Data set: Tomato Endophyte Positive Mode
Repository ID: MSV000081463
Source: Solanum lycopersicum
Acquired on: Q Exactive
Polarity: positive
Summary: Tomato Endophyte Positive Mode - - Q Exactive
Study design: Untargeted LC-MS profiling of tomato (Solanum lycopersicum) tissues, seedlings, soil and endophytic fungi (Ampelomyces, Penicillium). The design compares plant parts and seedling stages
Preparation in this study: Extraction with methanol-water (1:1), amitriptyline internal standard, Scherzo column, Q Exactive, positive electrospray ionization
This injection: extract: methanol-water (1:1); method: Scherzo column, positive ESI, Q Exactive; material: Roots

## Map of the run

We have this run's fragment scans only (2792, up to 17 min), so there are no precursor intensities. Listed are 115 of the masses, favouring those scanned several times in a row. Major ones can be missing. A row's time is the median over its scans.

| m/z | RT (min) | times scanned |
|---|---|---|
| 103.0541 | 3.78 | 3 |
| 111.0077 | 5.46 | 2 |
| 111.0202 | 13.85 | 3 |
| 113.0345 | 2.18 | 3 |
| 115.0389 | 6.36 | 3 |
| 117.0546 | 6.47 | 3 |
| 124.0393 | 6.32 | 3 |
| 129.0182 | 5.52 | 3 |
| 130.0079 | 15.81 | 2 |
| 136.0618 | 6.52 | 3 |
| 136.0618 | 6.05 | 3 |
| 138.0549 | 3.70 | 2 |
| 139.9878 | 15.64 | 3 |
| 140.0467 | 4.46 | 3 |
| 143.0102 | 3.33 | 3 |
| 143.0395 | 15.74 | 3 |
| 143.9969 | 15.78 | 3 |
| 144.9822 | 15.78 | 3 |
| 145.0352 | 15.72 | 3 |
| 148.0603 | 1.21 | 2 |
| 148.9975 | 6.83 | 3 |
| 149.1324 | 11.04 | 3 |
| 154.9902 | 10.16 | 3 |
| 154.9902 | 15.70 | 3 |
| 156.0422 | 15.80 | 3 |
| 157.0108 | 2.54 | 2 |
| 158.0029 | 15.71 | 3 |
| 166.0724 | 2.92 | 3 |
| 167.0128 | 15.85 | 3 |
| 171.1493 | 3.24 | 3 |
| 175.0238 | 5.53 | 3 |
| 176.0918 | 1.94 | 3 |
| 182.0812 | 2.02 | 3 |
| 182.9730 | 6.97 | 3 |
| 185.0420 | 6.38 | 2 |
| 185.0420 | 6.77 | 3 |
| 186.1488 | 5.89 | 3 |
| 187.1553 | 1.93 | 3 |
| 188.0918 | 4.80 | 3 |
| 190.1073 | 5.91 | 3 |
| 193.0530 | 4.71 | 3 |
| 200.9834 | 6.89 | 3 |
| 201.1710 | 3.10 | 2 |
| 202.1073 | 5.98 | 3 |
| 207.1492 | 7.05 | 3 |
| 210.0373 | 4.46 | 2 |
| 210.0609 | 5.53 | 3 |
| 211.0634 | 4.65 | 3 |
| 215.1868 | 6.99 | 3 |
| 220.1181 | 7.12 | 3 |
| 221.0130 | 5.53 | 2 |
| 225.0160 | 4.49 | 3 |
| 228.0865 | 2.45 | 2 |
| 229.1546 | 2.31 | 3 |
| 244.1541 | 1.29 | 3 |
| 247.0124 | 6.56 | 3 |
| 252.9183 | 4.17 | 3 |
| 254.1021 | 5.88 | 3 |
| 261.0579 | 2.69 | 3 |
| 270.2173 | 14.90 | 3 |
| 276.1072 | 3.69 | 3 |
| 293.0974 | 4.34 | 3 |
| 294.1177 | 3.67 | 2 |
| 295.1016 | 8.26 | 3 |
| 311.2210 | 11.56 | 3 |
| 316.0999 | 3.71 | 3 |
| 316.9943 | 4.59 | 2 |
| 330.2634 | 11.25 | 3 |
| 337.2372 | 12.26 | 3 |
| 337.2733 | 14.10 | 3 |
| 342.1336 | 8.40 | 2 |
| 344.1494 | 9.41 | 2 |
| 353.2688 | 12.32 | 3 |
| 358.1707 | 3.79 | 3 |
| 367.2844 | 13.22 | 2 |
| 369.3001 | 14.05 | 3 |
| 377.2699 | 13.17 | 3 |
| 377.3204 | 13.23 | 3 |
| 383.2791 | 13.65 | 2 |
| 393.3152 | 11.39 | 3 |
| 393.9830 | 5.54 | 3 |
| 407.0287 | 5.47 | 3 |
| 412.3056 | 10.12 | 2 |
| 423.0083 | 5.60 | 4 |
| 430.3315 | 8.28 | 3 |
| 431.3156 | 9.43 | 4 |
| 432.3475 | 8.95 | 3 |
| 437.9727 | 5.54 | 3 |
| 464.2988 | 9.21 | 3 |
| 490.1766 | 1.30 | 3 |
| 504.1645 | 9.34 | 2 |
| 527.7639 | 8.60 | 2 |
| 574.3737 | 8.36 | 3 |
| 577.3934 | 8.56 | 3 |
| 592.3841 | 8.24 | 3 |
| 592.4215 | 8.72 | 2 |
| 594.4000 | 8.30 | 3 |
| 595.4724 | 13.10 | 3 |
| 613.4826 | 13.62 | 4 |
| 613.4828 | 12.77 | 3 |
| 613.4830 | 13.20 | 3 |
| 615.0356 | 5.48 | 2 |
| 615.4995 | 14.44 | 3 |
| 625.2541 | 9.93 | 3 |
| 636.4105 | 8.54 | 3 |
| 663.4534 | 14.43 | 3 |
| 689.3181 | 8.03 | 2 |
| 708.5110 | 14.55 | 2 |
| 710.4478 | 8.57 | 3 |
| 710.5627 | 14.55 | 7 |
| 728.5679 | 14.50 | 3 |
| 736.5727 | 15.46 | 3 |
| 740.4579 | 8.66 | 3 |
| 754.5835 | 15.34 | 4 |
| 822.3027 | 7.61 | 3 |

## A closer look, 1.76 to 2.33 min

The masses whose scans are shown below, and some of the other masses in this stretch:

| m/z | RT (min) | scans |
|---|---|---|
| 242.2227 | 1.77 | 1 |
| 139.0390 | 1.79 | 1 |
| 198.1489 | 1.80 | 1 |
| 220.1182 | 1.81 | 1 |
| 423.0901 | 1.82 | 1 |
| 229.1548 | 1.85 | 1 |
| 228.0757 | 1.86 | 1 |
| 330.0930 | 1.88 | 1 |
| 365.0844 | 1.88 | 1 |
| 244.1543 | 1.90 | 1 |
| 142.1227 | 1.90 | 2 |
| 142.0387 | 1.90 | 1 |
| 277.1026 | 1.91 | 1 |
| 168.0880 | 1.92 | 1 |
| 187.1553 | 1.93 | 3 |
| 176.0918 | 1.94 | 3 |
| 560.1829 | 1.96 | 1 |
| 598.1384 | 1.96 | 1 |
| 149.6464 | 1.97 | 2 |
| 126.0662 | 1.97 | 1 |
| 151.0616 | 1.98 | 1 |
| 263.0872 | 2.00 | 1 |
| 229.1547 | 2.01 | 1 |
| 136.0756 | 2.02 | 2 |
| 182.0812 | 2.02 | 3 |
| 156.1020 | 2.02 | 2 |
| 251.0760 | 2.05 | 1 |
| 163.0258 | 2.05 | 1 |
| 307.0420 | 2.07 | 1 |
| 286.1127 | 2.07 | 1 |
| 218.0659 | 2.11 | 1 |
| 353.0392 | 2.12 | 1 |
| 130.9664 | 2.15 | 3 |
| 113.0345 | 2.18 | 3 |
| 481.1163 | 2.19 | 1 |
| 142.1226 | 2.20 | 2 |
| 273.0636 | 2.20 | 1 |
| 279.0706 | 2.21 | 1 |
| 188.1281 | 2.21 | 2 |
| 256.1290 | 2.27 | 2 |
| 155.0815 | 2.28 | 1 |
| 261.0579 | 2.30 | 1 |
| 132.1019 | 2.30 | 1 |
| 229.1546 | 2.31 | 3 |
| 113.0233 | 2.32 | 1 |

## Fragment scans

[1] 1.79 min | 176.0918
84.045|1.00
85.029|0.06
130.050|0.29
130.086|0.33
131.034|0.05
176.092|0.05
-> Likely Poly(gamma-ethyl L-glutamate), CCOC(=O)CCC(N)C(=O)O (C7H13NO4, [M+H]+). Likely class: Carboxylic acids and derivatives.
Possible structures for C7H13NO4 [M+H]+ (probability): Poly(gamma-ethyl L-glutamate), CCOC(=O)CCC(N)C(=O)O, p=0.77 | something else, p=0.23
Peak assignments: 84.045 C4H6NO+ (loss of C3H8O3) | 85.029 C4H5O2+ (loss of C3H9NO2) | 130.050 C5H8NO3+ (loss of C2H6O) | 130.086 C6H12NO2+ (loss of CH2O2) | 131.034 C5H7O4+ (loss of C2H7N) | 176.092 C7H14NO4+ (precursor)

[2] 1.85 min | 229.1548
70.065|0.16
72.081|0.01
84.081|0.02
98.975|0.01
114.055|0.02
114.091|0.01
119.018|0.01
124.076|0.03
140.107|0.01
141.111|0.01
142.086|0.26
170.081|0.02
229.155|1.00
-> Ion formula C11H21N2O3+; adduct and structure open.
Possible structures (probability): Tmap, CC(C(=O)N1CCCC1C(=O)[O-])[N+](C)(C)C as [M]+, p=0.27 | C[N+](C)(C)CCC(=O)N1CCCC1C(=O)O as [M]+ (in silico), p=0.05 | something else, p=0.68
Peak assignments: 70.065 C4H8N+ (loss of C7H13NO3) | 84.081 C5H10N+ (loss of C6H11NO3) | 114.055 C5H8NO2+ (loss of C6H13NO) | 114.091 C6H12NO+ (loss of C5H9NO2) | 124.076 C7H10NO+ (loss of C4H11NO2) | 142.086 C7H12NO2+ (loss of C4H9NO) | 170.081 C8H12NO3+ (loss of C3H9N) | 229.155 C11H21N2O3+ (precursor)

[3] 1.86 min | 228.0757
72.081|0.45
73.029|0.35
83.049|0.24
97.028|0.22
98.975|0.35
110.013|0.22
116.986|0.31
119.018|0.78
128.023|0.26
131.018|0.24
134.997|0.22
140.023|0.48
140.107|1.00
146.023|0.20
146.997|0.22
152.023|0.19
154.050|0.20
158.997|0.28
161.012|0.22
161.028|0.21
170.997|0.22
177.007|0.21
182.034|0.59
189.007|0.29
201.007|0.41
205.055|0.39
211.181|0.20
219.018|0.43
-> Reads as calcium adduct ion (CaC6H17N2O3Na+).

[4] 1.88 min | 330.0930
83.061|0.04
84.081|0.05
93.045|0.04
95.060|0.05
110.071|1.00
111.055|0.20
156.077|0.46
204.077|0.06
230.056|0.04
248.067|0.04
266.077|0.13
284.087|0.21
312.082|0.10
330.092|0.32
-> C12H16N3O8+; most likely C12H15N3O8 as [M+H]+. No structure assigned. Likely class: Carboxylic acids and derivatives.
Possible structures for C12H15N3O8 [M+H]+ (probability): O=C(O)CC(O)(CC(=O)NC(Cc1cnc[nH]1)C(=O)O)C(=O)O (in silico), p=0.13 | O=C(O)CC(O)(CC(=O)O)C(=O)NC(Cc1cnc[nH]1)C(=O)O (in silico), p=0.06 | something else, p=0.81
Peak assignments: 83.061 C4H7N2+ | 84.081 C5H10N+ | 95.060 C5H7N2+ | 110.071 C5H8N3+ | 111.055 C5H7N2O+ | 156.077 C6H10N3O2+ (loss of C6H6O6) | 204.077 C10H10N3O2+ (loss of C2H6O6) | 230.056 C11H8N3O3+ | 266.077 C11H12N3O5+ (loss of CH2O2 + H2O) | 284.087 C11H14N3O6+ (loss of CH2O2) | 312.082 C12H14N3O7+ (loss of H2O) | 330.092 C12H16N3O8+ (precursor)

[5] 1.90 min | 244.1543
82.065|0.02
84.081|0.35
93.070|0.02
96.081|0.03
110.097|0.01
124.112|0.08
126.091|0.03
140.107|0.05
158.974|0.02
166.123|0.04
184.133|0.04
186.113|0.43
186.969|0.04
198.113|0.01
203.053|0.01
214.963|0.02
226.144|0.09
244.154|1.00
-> Ion formula C12H22NO4+; adduct and structure open.
Peak assignments: 82.065 C5H8N+ (loss of C7H14O4) | 84.081 C5H10N+ (loss of C7H12O4) | 93.070 C7H9+ (loss of C5H13NO4) | 96.081 C6H10N+ (loss of C6H12O4) | 124.112 C8H14N+ (loss of C4H8O4) | 126.091 C7H12NO+ (loss of C5H10O3) | 140.107 C8H14NO+ (loss of C4H8O3) | 166.123 C10H16NO+ (loss of C2H6O3) | 184.133 C10H18NO2+ (loss of C2H4O2) | 186.113 C9H16NO3+ (loss of C3H6O) | 226.144 C12H20NO3+ (loss of H2O) | 244.154 C12H22NO4+ (precursor)

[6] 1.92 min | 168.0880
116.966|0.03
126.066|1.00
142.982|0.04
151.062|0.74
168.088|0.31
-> C6H10N5O+; most likely C6H9N5O as [M+H]+. No structure assigned. Likely class: Diazines.
Peak assignments: 126.066 C5H8N3O+ (loss of CH2N2) | 151.062 C6H7N4O+ (loss of NH3) | 168.088 C6H10N5O+ (precursor)

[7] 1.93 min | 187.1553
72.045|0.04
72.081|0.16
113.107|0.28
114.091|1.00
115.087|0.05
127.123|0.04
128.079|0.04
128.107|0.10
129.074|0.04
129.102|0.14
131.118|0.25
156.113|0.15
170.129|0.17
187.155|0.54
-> C8H19N4O+; most likely C8H18N4O as [M+H]+. No structure assigned. Likely class: Carboxylic acids and derivatives.
Possible structures for C8H18N4O [M+H]+ (probability): CN=C(N)NCCCCNC(C)=O (in silico), p=0.13 | something else, p=0.87
Peak assignments: 72.045 C3H6NO+ (loss of C5H13N3) | 72.081 C4H10N+ (loss of C4H9N3O) | 113.107 C6H13N2+ (loss of C2H6N2O) | 114.091 C6H12NO+ (loss of C2H7N3) | 115.087 C5H11N2O+ (loss of C3H8N2) | 127.123 C7H15N2+ (loss of CH4N2O) | 128.107 C7H14NO+ (loss of CH5N3) | 129.102 C6H13N2O+ (loss of C2H6N2) | 131.118 C6H15N2O+ (loss of C2H4N2) | 156.113 C7H14N3O+ (loss of CH5N) | 170.129 C8H16N3O+ (loss of NH3) | 187.155 C8H19N4O+ (precursor)

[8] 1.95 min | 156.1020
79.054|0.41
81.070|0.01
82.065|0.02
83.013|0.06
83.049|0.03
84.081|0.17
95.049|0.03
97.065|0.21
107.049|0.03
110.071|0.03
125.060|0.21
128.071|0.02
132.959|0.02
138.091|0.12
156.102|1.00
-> Ion formula C8H14NO2+; adduct and structure open.
Peak assignments: 79.054 C6H7+ (loss of C2H7NO2) | 82.065 C5H8N+ (loss of C3H6O2) | 83.013 C4H3O2+ (loss of C4H11N) | 83.049 C5H7O+ (loss of C3H7NO) | 84.081 C5H10N+ (loss of C3H4O2) | 95.049 C6H7O+ (loss of C2H7NO) | 97.065 C6H9O+ (loss of C2H5NO) | 107.049 C7H7O+ | 125.060 C7H9O2+ (loss of CH5N) | 128.071 C6H10NO2+ (loss of C2H4) | 138.091 C8H12NO+ (loss of H2O) | 156.102 C8H14NO2+ (precursor)

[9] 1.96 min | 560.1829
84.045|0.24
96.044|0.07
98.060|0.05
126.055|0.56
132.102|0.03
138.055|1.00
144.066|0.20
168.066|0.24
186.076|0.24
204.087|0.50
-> Ion formula C20H34NO17+; adduct and structure open. Likely class: Organooxygen compounds.
Peak assignments: 84.045 C4H6NO+ | 96.044 C5H6NO+ | 98.060 C5H8NO+ | 126.055 C6H8NO2+ | 138.055 C7H8NO2+ | 144.066 C6H10NO3+ | 168.066 C8H10NO3+ | 186.076 C8H12NO4+ | 204.087 C8H14NO5+

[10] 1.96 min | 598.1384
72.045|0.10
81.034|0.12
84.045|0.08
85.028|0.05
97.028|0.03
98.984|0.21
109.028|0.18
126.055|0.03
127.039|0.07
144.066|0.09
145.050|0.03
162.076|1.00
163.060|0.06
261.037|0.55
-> Ion formula C18H33NO19P+; adduct and structure open. Likely class: Organooxygen compounds.
Peak assignments: 72.045 C3H6NO+ | 81.034 C5H5O+ | 84.045 C4H6NO+ | 85.028 C4H5O2+ | 98.984 H4O4P+ | 109.028 C6H5O2+ | 127.039 C6H7O3+ | 144.066 C6H10NO3+ | 162.076 C6H12NO4+ | 163.060 C6H11O5+ | 261.037 C6H14O9P+

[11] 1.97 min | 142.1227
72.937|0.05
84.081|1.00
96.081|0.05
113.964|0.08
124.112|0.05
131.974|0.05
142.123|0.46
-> C8H16NO+; most likely C8H15NO as [M+H]+. No structure assigned.
Possible structures for C8H15NO [M+H]+ (probability): Hygrine, CC(=O)CC1CCCN1C, p=0.25 | Pelletierine, CC(=O)CC1CCCCN1, p=0.10 | something else, p=0.65
Peak assignments: 84.081 C5H10N+ (loss of C3H6O) | 96.081 C6H10N+ (loss of C2H6O) | 124.112 C8H14N+ (loss of H2O) | 142.123 C8H16NO+ (precursor)

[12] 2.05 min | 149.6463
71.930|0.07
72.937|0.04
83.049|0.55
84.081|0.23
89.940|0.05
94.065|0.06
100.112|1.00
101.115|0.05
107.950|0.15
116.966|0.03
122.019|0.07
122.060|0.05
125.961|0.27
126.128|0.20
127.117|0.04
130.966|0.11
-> No confident match or formula.

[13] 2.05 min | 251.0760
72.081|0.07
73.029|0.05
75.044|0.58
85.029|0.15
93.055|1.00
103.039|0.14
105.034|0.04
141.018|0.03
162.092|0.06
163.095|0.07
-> Best ion formula, uncertain: C9H15O8+.
Possible structures for C9H14O8 [M+H]+ (probability): O=C1OC(C(O)CO)C(OCC(O)CO)=C1O, p=0.19 | O=C1OC(C(O)CO)C(O)=C1OCC(O)CO, p=0.12 | O=C1OC(C(CO)OCC(O)CO)C(O)=C1O, p=0.05 | something else, p=0.64
Peak assignments: 73.029 C3H5O2+ (loss of C6H10O6) | 75.044 C3H7O2+ (loss of C6H8O6) | 85.029 C4H5O2+ (loss of C5H10O6) | 93.055 C3H9O3+ (loss of C6H6O5) | 103.039 C4H7O3+ (loss of C5H8O5)

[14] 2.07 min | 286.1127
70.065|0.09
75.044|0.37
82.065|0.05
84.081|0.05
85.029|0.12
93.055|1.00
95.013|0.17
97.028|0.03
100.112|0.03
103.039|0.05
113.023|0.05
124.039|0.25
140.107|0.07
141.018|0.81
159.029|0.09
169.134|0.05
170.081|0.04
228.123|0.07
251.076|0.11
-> Ion formula C9H20NO9+; adduct and structure open.
Peak assignments: 75.044 C3H7O2+ | 85.029 C4H5O2+ | 93.055 C3H9O3+ (loss of C6H11NO6) | 95.013 C5H3O2+ | 103.039 C4H7O3+ (loss of C5H13NO6) | 113.023 C5H5O3+ | 141.018 C6H5O4+ | 159.029 C6H7O5+ | 170.081 C8H12NO3+ | 251.076 C9H15O8+ (loss of H2O + NH3)

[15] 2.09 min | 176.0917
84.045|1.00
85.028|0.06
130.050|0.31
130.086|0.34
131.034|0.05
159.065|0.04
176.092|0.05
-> Likely Poly(gamma-ethyl L-glutamate), CCOC(=O)CCC(N)C(=O)O (C7H13NO4, [M+H]+). Likely class: Carboxylic acids and derivatives.
Possible structures for C7H13NO4 [M+H]+ (probability): Poly(gamma-ethyl L-glutamate), CCOC(=O)CCC(N)C(=O)O, p=0.77 | something else, p=0.23
Peak assignments: 84.045 C4H6NO+ (loss of C3H8O3) | 85.028 C4H5O2+ (loss of C3H9NO2) | 130.050 C5H8NO3+ (loss of C2H6O) | 130.086 C6H12NO2+ (loss of CH2O2) | 131.034 C5H7O4+ (loss of C2H7N) | 176.092 C7H14NO4+ (precursor)

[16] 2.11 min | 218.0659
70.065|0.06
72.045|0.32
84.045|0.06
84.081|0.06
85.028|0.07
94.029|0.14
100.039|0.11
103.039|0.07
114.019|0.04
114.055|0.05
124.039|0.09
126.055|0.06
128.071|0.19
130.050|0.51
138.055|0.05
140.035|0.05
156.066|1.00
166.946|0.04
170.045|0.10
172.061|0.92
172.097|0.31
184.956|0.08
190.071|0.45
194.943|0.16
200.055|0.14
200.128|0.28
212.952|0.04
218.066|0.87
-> Ion formula C8H12NO6+; adduct and structure open.
Peak assignments: 70.065 C4H8N+ (loss of C4H4O6) | 72.045 C3H6NO+ (loss of C5H6O5) | 84.045 C4H6NO+ (loss of C4H6O5) | 84.081 C5H10N+ (loss of C3H2O6) | 85.028 C4H5O2+ (loss of C4H7NO4) | 94.029 C5H4NO+ (loss of C3H8O5) | 100.039 C4H6NO2+ (loss of C4H6O4) | 103.039 C4H7O3+ (loss of C4H5NO3) | 114.019 C4H4NO3+ (loss of C4H8O3) | 114.055 C5H8NO2+ (loss of C3H4O4) | 124.039 C6H6NO2+ (loss of C2H6O4) | 126.055 C6H8NO2+ (loss of C2H4O4) | 128.071 C6H10NO2+ (loss of C2H2O4) | 130.050 C5H8NO3+ (loss of C3H4O3) | 138.055 C7H8NO2+ (loss of CH4O4) | 140.035 C6H6NO3+ (loss of C2H6O3) | 156.066 C7H10NO3+ (loss of CH2O3) | 170.045 C7H8NO4+ (loss of CH4O2) | 172.061 C7H10NO4+ (loss of CH2O2) | 190.071 C7H12NO5+ (loss of CO) | 200.055 C8H10NO5+ (loss of H2O) | 218.066 C8H12NO6+ (precursor)

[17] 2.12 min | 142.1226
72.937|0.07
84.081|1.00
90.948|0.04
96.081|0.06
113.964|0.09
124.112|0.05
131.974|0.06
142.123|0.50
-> C8H16NO+; most likely C8H15NO as [M+H]+. No structure assigned.
Possible structures for C8H15NO [M+H]+ (probability): Hygrine, CC(=O)CC1CCCN1C, p=0.13 | Pelletierine, CC(=O)CC1CCCCN1, p=0.10 | something else, p=0.77
Peak assignments: 84.081 C5H10N+ (loss of C3H6O) | 96.081 C6H10N+ (loss of C2H6O) | 124.112 C8H14N+ (loss of H2O) | 142.123 C8H16NO+ (precursor)

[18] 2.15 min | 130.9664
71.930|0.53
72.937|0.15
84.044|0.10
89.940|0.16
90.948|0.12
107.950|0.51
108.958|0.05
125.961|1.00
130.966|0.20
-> Reads as inorganic or metal-containing ion.

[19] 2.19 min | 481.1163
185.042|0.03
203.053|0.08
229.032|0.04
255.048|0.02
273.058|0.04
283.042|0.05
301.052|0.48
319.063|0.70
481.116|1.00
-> C16H26NaO15+; most likely C16H26O15 as [M+Na]+. No structure assigned.
Peak assignments: 203.053 C6H12NaO6+ | 229.032 C7H10NaO7+ | 273.058 C9H14NaO8+ | 283.042 C10H12NaO8+ (loss of C6H14O7) | 301.052 C10H14NaO9+ (loss of C6H12O6) | 319.063 C10H16NaO10+ (loss of C6H10O5) | 481.116 C16H26NaO15+ (precursor)

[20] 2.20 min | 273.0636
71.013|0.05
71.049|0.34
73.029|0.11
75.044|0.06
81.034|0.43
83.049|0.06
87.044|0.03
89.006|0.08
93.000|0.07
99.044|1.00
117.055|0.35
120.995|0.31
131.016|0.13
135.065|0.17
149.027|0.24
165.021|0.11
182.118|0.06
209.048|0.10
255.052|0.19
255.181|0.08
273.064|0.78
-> C8H17O8S+; most likely C8H16O8S as [M+H]+. No structure assigned. Likely class: Organooxygen compounds.
Possible structures for C8H16O8S [M+H]+ (probability): O=C(O)C(O)CS(=O)CC(O)C(O)C(O)CO (in silico), p=0.17 | something else, p=0.83
Peak assignments: 71.013 C3H3O2+ | 71.049 C4H7O+ | 73.029 C3H5O2+ | 75.044 C3H7O2+ (loss of C5H10O6S) | 81.034 C5H5O+ | 83.049 C5H7O+ | 89.006 C3H5OS+ (loss of C5H12O7) | 93.000 C2H5O2S+ (loss of C6H12O6) | 99.044 C5H7O2+ | 117.055 C5H9O3+ (loss of C3H8O5S) | 120.995 C3H5O3S+ (loss of C5H12O5) | 131.016 C5H7O2S+ | 135.065 C5H11O4+ (loss of C3H6O4S) | 149.027 C5H9O3S+ (loss of C3H8O5) | 165.021 C5H9O4S+ (loss of C3H8O4) | 209.048 C7H13O5S+ (loss of CH2O2 + H2O) | 255.052 C8H15O7S+ (loss of H2O) | 273.064 C8H17O8S+ (precursor)

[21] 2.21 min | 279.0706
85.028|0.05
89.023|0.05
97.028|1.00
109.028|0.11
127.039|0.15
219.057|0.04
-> Ion formula C10H15O9+; adduct and structure open.
Peak assignments: 85.028 C4H5O2+ (loss of C6H10O7) | 89.023 C3H5O3+ (loss of C7H10O6) | 97.028 C5H5O2+ (loss of C5H10O7) | 109.028 C6H5O2+ (loss of C4H10O7) | 127.039 C6H7O3+ (loss of C4H8O6)

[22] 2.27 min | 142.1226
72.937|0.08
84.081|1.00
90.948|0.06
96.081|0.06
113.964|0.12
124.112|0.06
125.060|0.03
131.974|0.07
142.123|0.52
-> C8H16NO+; most likely C8H15NO as [M+H]+. No structure assigned.
Possible structures for C8H15NO [M+H]+ (probability): Hygrine, CC(=O)CC1CCCN1C, p=0.13 | Pelletierine, CC(=O)CC1CCCCN1, p=0.10 | something else, p=0.77
Peak assignments: 84.081 C5H10N+ (loss of C3H6O) | 96.081 C6H10N+ (loss of C2H6O) | 124.112 C8H14N+ (loss of H2O) | 142.123 C8H16NO+ (precursor)

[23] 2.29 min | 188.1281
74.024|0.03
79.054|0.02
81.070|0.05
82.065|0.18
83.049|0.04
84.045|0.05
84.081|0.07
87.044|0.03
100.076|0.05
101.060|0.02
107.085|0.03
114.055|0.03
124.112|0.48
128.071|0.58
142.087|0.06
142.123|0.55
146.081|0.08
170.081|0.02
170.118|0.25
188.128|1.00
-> C9H18NO3+; most likely C9H17NO3 as [M+H]+. No structure assigned. Likely class: Carboxylic acids and derivatives.
Possible structures for C9H17NO3 [M+H]+ (probability): 1-butyl-4-hydroxypyrrolidine-2-carboxylic acid, CCCCN1CC(O)CC1C(=O)O, p=0.10 | something else, p=0.90
Peak assignments: 74.024 C2H4NO2+ (loss of C7H14O) | 81.070 C6H9+ (loss of C3H9NO3) | 82.065 C5H8N+ (loss of C4H10O3) | 83.049 C5H7O+ (loss of C4H11NO2) | 84.045 C4H6NO+ (loss of C5H12O2) | 84.081 C5H10N+ (loss of C4H8O3) | 87.044 C4H7O2+ (loss of C5H11NO) | 100.076 C5H10NO+ (loss of C4H8O2) | 107.085 C8H11+ | 114.055 C5H8NO2+ (loss of C4H10O) | 124.112 C8H14N+ (loss of CH2O2 + H2O) | 128.071 C6H10NO2+ (loss of C3H8O) | 142.087 C7H12NO2+ (loss of C2H6O) | 142.123 C8H16NO+ (loss of CH2O2) | 146.081 C6H12NO3+ (loss of C3H6) | 170.118 C9H16NO2+ (loss of H2O) | 188.128 C9H18NO3+ (precursor)

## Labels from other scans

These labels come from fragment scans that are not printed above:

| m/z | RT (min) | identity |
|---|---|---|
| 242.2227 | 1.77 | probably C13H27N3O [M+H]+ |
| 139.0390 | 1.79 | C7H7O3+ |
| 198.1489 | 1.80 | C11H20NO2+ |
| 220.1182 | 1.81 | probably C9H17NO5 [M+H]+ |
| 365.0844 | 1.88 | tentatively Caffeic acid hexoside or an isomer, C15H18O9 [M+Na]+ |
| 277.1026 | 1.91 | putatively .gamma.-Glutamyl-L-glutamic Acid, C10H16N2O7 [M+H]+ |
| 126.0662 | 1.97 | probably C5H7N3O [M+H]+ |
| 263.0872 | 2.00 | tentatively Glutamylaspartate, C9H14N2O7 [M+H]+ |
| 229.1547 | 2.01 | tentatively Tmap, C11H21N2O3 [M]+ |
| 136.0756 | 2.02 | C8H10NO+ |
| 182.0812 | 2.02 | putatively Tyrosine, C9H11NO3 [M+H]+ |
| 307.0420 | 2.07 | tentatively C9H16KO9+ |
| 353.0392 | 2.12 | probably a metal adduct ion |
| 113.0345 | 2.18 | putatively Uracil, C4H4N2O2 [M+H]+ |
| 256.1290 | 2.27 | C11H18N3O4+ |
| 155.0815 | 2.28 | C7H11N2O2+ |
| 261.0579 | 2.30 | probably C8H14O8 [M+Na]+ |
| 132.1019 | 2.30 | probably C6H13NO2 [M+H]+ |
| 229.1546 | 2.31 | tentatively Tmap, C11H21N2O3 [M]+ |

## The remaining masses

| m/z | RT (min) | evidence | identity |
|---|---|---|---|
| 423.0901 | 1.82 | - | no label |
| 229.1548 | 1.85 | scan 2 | C11H21N2O3+ |
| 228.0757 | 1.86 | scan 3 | probably a calcium adduct ion |
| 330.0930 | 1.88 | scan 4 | probably C12H15N3O8 [M+H]+ |
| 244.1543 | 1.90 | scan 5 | C12H22NO4+ |
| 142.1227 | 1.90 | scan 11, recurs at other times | probably C8H15NO [M+H]+ (perhaps background, or a peak's tail) |
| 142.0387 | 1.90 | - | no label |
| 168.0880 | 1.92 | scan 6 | probably C6H9N5O [M+H]+ |
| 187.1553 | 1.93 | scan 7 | probably C8H18N4O [M+H]+ |
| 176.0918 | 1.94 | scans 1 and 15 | likely Poly(gamma-ethyl L-glutamate), C7H13NO4 [M+H]+ |
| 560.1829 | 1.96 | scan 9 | C20H34NO17+ |
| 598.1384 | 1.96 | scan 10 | C18H33NO19P+ |
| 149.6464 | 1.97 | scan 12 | no label |
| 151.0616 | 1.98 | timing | probably [M+H-NH3]+ of the molecule that gives 168.0880 (C6H9N5O) |
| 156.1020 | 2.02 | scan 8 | C8H14NO2+ |
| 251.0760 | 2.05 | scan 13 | tentatively C9H15O8+ |
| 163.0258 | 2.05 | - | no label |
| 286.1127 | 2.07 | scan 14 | C9H20NO9+ |
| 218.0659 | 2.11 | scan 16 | C8H12NO6+ |
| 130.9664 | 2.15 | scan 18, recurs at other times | probably an inorganic or metal-containing ion (perhaps background, or a peak's tail) |
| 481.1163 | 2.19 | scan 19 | probably C16H26O15 [M+Na]+ |
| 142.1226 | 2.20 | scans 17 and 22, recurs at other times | probably C8H15NO [M+H]+ (perhaps background, or a peak's tail) |
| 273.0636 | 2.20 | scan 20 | probably C8H16O8S [M+H]+ |
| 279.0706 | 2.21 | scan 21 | C10H15O9+ |
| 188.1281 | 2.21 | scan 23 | probably C9H17NO3 [M+H]+ |
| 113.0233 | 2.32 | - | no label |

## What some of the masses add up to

- At 1.92 min, 2 masses probably come from one molecule, C6H9N5O: 168.0880 [M+H]+ and 151.0616 [M+H-NH3]+.